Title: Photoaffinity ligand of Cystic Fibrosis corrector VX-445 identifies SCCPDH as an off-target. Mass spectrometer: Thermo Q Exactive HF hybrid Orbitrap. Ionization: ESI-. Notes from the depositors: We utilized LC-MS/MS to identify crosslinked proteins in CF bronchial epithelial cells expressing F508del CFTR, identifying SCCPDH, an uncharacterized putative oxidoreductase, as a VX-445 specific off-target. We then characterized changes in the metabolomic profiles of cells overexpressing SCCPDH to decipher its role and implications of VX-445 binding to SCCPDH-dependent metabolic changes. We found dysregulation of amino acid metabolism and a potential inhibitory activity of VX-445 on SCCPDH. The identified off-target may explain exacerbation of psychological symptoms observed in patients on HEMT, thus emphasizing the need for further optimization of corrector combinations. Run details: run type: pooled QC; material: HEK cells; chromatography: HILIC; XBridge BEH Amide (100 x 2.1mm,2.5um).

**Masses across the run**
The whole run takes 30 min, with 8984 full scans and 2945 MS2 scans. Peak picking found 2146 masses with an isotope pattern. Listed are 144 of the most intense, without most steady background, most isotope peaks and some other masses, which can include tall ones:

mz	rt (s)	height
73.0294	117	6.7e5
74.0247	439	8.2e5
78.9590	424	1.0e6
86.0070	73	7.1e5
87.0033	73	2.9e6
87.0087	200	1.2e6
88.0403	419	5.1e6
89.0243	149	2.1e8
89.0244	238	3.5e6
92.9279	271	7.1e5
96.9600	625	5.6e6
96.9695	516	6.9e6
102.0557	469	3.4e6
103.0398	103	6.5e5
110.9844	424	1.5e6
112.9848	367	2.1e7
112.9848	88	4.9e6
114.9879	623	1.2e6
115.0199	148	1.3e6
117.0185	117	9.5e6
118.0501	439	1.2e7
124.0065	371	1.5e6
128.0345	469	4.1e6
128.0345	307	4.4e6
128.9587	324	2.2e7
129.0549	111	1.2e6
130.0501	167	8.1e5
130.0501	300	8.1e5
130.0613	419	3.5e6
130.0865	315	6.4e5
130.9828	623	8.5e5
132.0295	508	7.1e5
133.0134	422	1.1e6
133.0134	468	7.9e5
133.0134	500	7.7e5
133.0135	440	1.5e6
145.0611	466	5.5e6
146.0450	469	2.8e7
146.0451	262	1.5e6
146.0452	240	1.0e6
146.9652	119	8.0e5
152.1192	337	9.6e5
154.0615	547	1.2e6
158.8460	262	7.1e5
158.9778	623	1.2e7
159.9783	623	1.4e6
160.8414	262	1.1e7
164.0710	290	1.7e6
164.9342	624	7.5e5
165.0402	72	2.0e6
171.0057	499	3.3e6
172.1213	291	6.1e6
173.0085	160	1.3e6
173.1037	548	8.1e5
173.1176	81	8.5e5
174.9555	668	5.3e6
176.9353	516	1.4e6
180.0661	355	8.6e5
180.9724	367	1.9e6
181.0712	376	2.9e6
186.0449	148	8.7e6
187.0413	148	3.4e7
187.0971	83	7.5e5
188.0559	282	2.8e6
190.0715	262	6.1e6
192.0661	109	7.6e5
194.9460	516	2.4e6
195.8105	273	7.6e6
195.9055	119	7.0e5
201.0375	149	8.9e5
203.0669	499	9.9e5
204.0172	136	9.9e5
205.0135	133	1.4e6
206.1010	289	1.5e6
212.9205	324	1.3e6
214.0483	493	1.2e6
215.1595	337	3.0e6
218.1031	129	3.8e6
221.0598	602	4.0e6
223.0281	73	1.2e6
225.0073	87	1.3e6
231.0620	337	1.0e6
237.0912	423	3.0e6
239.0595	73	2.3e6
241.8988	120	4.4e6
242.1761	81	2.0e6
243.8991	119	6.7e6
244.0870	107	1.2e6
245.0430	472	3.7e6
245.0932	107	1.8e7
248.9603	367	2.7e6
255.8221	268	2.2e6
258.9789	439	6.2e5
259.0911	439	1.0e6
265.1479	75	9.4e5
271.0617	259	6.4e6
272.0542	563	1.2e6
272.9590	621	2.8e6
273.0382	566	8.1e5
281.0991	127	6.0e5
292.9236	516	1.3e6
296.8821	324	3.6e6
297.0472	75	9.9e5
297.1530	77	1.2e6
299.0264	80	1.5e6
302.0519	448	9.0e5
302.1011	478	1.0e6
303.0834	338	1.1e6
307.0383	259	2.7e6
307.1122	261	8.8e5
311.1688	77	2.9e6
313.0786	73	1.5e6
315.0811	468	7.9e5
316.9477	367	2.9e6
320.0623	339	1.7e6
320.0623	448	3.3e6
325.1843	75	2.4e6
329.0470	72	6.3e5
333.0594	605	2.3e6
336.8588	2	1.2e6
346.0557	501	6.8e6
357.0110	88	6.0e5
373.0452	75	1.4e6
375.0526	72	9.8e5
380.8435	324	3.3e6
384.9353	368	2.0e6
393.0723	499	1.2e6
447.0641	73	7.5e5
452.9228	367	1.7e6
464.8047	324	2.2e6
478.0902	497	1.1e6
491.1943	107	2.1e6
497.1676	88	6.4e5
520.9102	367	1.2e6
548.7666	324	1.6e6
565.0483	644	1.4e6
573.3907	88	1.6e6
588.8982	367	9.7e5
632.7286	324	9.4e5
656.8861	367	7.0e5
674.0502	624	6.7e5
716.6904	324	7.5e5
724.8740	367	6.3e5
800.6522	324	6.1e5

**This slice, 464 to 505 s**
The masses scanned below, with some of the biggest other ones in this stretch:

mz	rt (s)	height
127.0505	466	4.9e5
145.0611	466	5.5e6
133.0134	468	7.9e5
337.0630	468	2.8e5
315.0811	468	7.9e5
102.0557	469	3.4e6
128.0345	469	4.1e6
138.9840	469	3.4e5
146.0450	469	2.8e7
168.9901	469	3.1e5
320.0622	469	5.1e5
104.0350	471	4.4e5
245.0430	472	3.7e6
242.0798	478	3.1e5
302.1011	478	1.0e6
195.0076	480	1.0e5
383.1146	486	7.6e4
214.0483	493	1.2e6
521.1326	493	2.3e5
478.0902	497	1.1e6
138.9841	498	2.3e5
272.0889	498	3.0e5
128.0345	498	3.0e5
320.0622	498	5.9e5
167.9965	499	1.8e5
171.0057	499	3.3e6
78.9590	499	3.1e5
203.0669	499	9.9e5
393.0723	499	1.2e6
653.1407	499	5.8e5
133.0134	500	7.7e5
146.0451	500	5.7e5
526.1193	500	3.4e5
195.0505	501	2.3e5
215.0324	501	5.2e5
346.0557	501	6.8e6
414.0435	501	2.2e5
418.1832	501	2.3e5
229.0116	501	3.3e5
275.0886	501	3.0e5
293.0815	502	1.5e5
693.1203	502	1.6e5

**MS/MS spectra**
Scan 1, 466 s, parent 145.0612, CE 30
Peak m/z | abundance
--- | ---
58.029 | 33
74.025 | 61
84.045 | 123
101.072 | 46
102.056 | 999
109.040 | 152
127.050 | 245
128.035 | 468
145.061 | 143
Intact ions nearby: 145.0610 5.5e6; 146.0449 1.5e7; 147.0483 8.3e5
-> [M-H]- of Glutamine (C5H10N2O3); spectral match. N=C(O)CCC(N)C(=O)O.
Peaks:
58.029 C2H4NO- loss of C3H5NO2
74.025 C2H4NO2- glycinate
84.045 C4H6NO- loss of CH3NO2
101.072 C4H9N2O- loss of CO2
102.056 C4H8NO2- loss of HNCO
109.040 C5H5N2O- loss of 2 H2O
127.050 C5H7N2O2- loss of H2O
128.035 C5H6NO3- loss of NH3
145.061 C5H9N2O3- (precursor)

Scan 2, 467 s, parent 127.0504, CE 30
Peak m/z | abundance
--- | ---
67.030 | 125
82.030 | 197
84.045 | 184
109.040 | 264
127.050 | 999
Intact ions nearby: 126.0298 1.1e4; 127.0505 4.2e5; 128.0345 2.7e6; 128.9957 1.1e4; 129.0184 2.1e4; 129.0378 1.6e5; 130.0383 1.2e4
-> Appears at about the same time as scan 1, and the two masses fit one molecule, C5H10N2O3, as [M-H]- there and [M-H-H2O]- here. That would make the ion C5H7N2O2-.
Peaks:
67.030 C3H3N2- loss of C2H4O2
82.030 C4H4NO- loss of CH3NO
84.045 C4H6NO- loss of HNCO
109.040 C5H5N2O- loss of H2O
127.050 C5H7N2O2- (precursor)

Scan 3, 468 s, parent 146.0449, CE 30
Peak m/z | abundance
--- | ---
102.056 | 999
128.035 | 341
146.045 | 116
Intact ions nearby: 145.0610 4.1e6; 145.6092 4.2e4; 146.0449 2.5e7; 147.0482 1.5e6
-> C5H9NO4, seen as [M-H]-; assigned to glutamic acid, NC(CCC(=O)O)C(=O)O. (p = 0.96). Likely class: Carboxylic acids and derivatives.
Ranked candidates for C5H9NO4 [M-H]-:
glutamic acid, NC(CCC(=O)O)C(=O)O: 0.96
not listed: 0.04
Peaks:
102.056 C4H8NO2- loss of CO2
128.035 C5H6NO3- loss of H2O
146.045 C5H8NO4- (precursor)

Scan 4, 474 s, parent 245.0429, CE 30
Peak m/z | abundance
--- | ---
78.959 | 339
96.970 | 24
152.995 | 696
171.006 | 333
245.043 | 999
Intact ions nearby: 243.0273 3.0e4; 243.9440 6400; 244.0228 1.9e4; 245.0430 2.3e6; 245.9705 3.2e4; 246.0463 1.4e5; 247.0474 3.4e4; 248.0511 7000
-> Ion formula C6H14O8P-; adduct and structure open. (p = 1.00).
Peaks:
78.959 O3P-
152.995 C3H6O5P- loss of C3H8O3
171.006 C3H8O6P- loss of C3H6O2
245.043 C6H14O8P- (precursor)

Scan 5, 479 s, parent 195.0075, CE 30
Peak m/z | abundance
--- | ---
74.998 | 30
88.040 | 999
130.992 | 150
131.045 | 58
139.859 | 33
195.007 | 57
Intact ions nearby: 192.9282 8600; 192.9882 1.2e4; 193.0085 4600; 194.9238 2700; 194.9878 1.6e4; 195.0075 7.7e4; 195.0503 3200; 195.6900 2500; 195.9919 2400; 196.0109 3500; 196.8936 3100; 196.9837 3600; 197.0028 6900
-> Best formula C4H8N2O5S as [M-H]-; not identified further.
Peaks:
88.040 C3H6NO2-
130.992 C3H3N2O2S- loss of CH2O2 + H2O
131.045 C4H7N2O3- loss of O2S
195.007 C4H7N2O5S- (precursor)

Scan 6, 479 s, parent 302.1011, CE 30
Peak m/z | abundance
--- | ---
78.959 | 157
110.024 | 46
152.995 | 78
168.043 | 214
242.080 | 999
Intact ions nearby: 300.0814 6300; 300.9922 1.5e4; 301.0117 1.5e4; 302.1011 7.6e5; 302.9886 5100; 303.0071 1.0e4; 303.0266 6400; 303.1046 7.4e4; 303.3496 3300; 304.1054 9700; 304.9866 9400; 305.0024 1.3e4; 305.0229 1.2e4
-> Ion formula C9H21NO8P-; adduct and structure open. (p = 1.00).
Ranked candidates:
Glycero-3-phosphocholine, C[N+](C)(C)CCOP(=O)([O-])OCC(O)CO as [M+HCOO]-: 0.28
CN(C)CCOP(=O)(O)OCC(O)CO as [M+CH3COO]-: 0.09
beta-glycerylphosphocholine, C[N+](C)(C)CCOP(=O)([O-])OC(CO)CO as [M+HCOO]-: 0.05
not listed: 0.58
Peaks:
78.959 O3P-
110.024 C5H4NO2-
152.995 C3H6O5P-
168.043 C4H11NO4P-
242.080 C7H17NO6P- loss of C2H4O2

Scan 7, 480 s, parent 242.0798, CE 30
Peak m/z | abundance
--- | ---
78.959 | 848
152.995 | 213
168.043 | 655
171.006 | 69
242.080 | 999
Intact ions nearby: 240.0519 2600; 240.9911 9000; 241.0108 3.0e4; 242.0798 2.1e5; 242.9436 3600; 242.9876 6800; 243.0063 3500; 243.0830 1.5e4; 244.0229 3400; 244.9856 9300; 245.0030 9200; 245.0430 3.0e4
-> Elutes with scan 6, which has this ion among its fragments, so it may be a piece formed before the scan. Without that clue: Ion formula C7H17NO6P-; adduct and structure open. (p = 1.00).
Peaks:
78.959 O3P-
152.995 C3H6O5P- loss of C4H11NO
168.043 C4H11NO4P- loss of C3H6O2
171.006 C3H8O6P- loss of C4H9N
242.080 C7H17NO6P- (precursor)

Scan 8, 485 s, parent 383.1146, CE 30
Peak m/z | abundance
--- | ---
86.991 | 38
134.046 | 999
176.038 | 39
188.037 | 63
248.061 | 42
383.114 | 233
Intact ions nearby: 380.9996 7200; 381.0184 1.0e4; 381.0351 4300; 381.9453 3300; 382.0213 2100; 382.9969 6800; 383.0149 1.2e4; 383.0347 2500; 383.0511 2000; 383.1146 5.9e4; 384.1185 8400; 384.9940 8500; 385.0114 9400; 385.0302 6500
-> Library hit: S-adenosylhomocysteine; C14H20N6O5S; [M-H]-; Nc1ncnc2c1ncn2C1OC(CSCCC(N)C(=O)O)C(O)C1O.
Peaks:
86.991 C3H3OS-
176.038 C6H10NO3S-
188.037 C7H10NO3S-
383.114 C14H19N6O5S- (precursor)

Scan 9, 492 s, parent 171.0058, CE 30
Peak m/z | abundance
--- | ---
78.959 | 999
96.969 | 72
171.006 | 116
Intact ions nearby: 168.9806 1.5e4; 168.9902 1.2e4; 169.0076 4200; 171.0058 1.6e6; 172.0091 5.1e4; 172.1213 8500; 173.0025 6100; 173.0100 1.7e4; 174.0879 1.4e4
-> Likely formula C3H9O6P ([M-H]-, ion C3H8O6P-). (p = 0.96).
Ranked candidates for C3H9O6P [M-H]-:
Glycerol 3-phosphate, O=P(O)(O)OCC(O)CO: 0.48
Glycerol 2-phosphate, O=P(O)(O)OC(CO)CO: 0.23
not listed: 0.29
Peaks:
78.959 O3P- loss of C3H8O3
96.969 H2O4P- loss of C3H6O2
171.006 C3H8O6P- (precursor)

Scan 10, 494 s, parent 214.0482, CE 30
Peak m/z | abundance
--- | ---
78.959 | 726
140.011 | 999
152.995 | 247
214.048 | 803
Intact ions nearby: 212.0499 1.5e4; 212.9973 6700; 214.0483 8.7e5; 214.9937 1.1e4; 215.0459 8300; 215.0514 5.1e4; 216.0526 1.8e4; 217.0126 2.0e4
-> Ion formula C5H13NO6P-; adduct and structure open. (p = 1.00).
Peaks:
78.959 O3P-
140.011 C2H7NO4P- loss of C3H6O2
152.995 C3H6O5P- loss of C2H7NO
214.048 C5H13NO6P- (precursor)

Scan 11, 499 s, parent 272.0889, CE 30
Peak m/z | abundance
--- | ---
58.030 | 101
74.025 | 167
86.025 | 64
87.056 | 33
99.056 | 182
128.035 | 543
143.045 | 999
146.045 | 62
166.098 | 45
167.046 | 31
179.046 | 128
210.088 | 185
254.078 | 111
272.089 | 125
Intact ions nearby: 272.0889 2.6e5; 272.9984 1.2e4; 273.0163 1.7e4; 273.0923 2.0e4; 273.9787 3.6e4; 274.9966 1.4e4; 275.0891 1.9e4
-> Ion formula C10H14N3O6-; adduct and structure open. (p = 1.00). Likely class: Carboxylic acids and derivatives.
Peaks:
58.030 C2H4NO-
74.025 C2H4NO2-
86.025 C3H4NO2-
99.056 C4H7N2O-
128.035 C5H6NO3-
143.045 C5H7N2O3-
146.045 C5H8NO4-
166.098 C8H12N3O-
179.046 C8H7N2O3- loss of C2H7NO3
210.088 C9H12N3O3- loss of CH2O3
254.078 C10H12N3O5- loss of H2O
272.089 C10H14N3O6- (precursor)

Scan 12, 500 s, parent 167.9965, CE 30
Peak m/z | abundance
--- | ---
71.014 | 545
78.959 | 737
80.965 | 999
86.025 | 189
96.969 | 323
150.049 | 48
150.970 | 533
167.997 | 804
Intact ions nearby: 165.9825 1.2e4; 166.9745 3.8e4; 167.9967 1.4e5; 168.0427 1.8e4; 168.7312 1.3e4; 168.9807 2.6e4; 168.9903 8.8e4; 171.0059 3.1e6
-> C3H7NO5S, seen as [M-H]-; assigned to cysteic acid, NC(CS(=O)(=O)O)C(=O)O. (p = 0.98).
Ranked candidates for C3H7NO5S [M-H]-:
cysteic acid, NC(CS(=O)(=O)O)C(=O)O: 0.98
not listed: 0.02
Peaks:
71.014 C3H3O2- loss of H3NO3S
80.965 HO3S- loss of C3H5NO2
86.025 C3H4NO2- loss of H2O3S
150.970 C3H3O5S- loss of NH3
167.997 C3H6NO5S- (precursor)

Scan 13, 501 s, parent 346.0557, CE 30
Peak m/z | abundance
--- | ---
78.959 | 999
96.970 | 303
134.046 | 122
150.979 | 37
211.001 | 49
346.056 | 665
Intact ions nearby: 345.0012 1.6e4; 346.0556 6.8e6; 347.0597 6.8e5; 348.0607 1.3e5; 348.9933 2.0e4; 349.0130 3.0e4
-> [M-H]- of adenosine 5'-monophosphate (C10H14N5O7P); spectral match. n1cnc(N)c2ncn(C3OC(COP(=O)(O)O)C(O)C3O)c12 The isomer 3'-AMP (Nc1ncnc2c1ncn2C1OC(CO)C(OP(=O)(O)O)C1O) fits about as well.
Peaks:
78.959 O3P-
96.970 H2O4P-
150.979 C3H4O5P-
346.056 C10H13N5O7P- (precursor)

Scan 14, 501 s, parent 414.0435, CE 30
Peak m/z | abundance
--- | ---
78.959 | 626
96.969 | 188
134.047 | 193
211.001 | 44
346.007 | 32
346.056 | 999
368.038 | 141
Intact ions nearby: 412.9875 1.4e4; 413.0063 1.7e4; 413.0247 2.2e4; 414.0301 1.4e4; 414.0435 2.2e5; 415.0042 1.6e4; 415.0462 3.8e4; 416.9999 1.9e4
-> Comes out with scan 13, and together they fit one molecule, C10H14N5O7P, as [M-H]- there and [M-H+HCOONa]- here. That would make the ion C11H14N5NaO9P-.
Peaks:
78.959 O3P-
96.969 H2O4P-
346.056 C10H13N5O7P- loss of CHNaO2
368.038 C10H12N5NaO7P- loss of CH2O2

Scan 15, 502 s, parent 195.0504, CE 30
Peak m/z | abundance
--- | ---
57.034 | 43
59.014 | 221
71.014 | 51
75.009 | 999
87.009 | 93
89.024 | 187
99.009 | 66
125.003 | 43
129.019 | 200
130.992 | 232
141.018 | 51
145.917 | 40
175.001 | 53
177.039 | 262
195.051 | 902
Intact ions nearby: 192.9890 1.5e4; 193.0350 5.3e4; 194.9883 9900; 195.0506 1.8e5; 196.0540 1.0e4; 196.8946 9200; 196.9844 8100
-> C6H12O7, [M-H]-: Gluconic acid or an isomer (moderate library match). O=C(O)C(O)C(O)C(O)C(O)CO.
Peaks:
57.034 C3H5O-
59.014 C2H3O2-
71.014 C3H3O2-
75.009 C2H3O3-
87.009 C3H3O3-
89.024 C3H5O3-
99.009 C4H3O3-
129.019 C5H5O4-
177.039 C6H9O6- loss of H2O
195.051 C6H11O7- (precursor)

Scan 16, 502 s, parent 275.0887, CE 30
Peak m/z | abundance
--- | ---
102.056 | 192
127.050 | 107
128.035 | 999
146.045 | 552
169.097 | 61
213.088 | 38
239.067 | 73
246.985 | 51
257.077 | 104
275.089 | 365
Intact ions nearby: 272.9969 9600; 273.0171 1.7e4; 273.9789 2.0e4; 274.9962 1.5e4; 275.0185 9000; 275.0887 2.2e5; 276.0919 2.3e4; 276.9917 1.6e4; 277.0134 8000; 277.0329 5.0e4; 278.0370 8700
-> Ion formula C10H15N2O7-; adduct and structure open. (p = 1.00).
Peaks:
102.056 C4H8NO2-
127.050 C5H7N2O2-
128.035 C5H6NO3-
146.045 C5H8NO4-
169.097 C8H13N2O2-
239.067 C10H11N2O5- loss of 2 H2O
257.077 C10H13N2O6- loss of H2O
275.089 C10H15N2O7- (precursor)

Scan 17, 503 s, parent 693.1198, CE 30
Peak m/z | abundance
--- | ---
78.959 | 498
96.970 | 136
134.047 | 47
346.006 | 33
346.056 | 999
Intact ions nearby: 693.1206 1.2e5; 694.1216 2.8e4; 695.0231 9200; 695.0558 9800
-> Elutes with scan 13, and the two masses fit one molecule, C10H14N5O7P, as [M-H]- there and [2M-H]- here. So this ion is probably C20H27N10O14P2-.
Peaks:
78.959 O3P-
96.970 H2O4P-

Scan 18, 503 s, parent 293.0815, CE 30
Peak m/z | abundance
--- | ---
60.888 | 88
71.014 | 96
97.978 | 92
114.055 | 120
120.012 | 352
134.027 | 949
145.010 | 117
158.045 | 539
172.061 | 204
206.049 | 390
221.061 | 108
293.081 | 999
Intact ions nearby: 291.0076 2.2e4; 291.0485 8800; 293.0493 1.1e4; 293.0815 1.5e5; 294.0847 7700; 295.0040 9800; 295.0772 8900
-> Ion formula C10H17N2O6S-; adduct and structure open. (p = 0.99).
Peaks:
71.014 C3H3O2-
114.055 C5H8NO2-
120.012 C3H6NO2S-
134.027 C4H8NO2S-
145.010 C9H5S-
158.045 C6H8NO4-
172.061 C7H10NO4-
206.049 C7H12NO4S- loss of C3H5NO2
221.061 C7H13N2O4S- loss of C3H4O2
293.081 C10H17N2O6S- (precursor)

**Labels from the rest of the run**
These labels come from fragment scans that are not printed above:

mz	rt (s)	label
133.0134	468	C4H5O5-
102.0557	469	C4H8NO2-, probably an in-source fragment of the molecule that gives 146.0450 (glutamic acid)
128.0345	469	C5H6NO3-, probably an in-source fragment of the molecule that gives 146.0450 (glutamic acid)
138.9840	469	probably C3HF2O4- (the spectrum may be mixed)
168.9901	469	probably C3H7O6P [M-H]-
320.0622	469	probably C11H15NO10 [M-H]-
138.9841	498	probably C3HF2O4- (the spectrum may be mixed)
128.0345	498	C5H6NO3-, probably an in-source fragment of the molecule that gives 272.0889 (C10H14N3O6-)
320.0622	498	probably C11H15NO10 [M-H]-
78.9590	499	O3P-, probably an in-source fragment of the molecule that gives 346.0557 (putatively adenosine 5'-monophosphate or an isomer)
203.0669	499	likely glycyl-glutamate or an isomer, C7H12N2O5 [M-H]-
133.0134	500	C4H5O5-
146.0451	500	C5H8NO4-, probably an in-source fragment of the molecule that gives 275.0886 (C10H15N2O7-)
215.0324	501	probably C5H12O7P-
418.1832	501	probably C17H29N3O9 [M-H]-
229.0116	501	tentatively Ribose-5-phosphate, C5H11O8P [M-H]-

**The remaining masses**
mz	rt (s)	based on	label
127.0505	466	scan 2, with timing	probably [M-H-H2O]- of the molecule that gives 145.0611 (putatively Glutamine)
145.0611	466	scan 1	putatively Glutamine, C5H10N2O3 [M-H]-
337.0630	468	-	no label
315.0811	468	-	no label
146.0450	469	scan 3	glutamic acid, C5H9NO4 [M-H]-
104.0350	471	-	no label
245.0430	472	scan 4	C6H14O8P-
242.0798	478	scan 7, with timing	C7H17NO6P-, probably an in-source fragment of the molecule that gives 302.1011 (C9H21NO8P-)
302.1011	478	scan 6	C9H21NO8P-
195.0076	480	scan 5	probably C4H8N2O5S [M-H]-
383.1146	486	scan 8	putatively S-adenosylhomocysteine, C14H20N6O5S [M-H]-
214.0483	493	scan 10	C5H13NO6P-
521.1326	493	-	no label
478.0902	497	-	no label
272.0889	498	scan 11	C10H14N3O6-
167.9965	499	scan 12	cysteic acid, C3H7NO5S [M-H]-
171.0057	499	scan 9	probably C3H9O6P [M-H]-
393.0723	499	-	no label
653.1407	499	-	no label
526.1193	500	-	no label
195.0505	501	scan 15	tentatively Gluconic acid or an isomer, C6H12O7 [M-H]-
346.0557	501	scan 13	putatively adenosine 5'-monophosphate or an isomer, C10H14N5O7P [M-H]-
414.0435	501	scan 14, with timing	probably [M-H+HCOONa]- of the molecule that gives 346.0557 (putatively adenosine 5'-monophosphate or an isomer)
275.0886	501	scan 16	C10H15N2O7-
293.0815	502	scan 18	C10H17N2O6S-
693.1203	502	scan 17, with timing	probably [2M-H]- of the molecule that gives 346.0557 (putatively adenosine 5'-monophosphate or an isomer)

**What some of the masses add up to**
- At 466 s, 2 masses probably come from one molecule, putatively Glutamine (C5H10N2O3): 145.0611 [M-H]- and 127.0505 [M-H-H2O]-.
- At 469 s, 3 masses probably come from one molecule, glutamic acid (C5H9NO4): 146.0450 [M-H]-, 102.0557 fragment and 128.0345 fragment.
- At 501 s, 4 masses probably come from one molecule, putatively adenosine 5'-monophosphate or an isomer (C10H14N5O7P): 346.0557 [M-H]-, 414.0435 [M-H+HCOONa]-, 693.1203 [2M-H]- and 78.9590 fragment.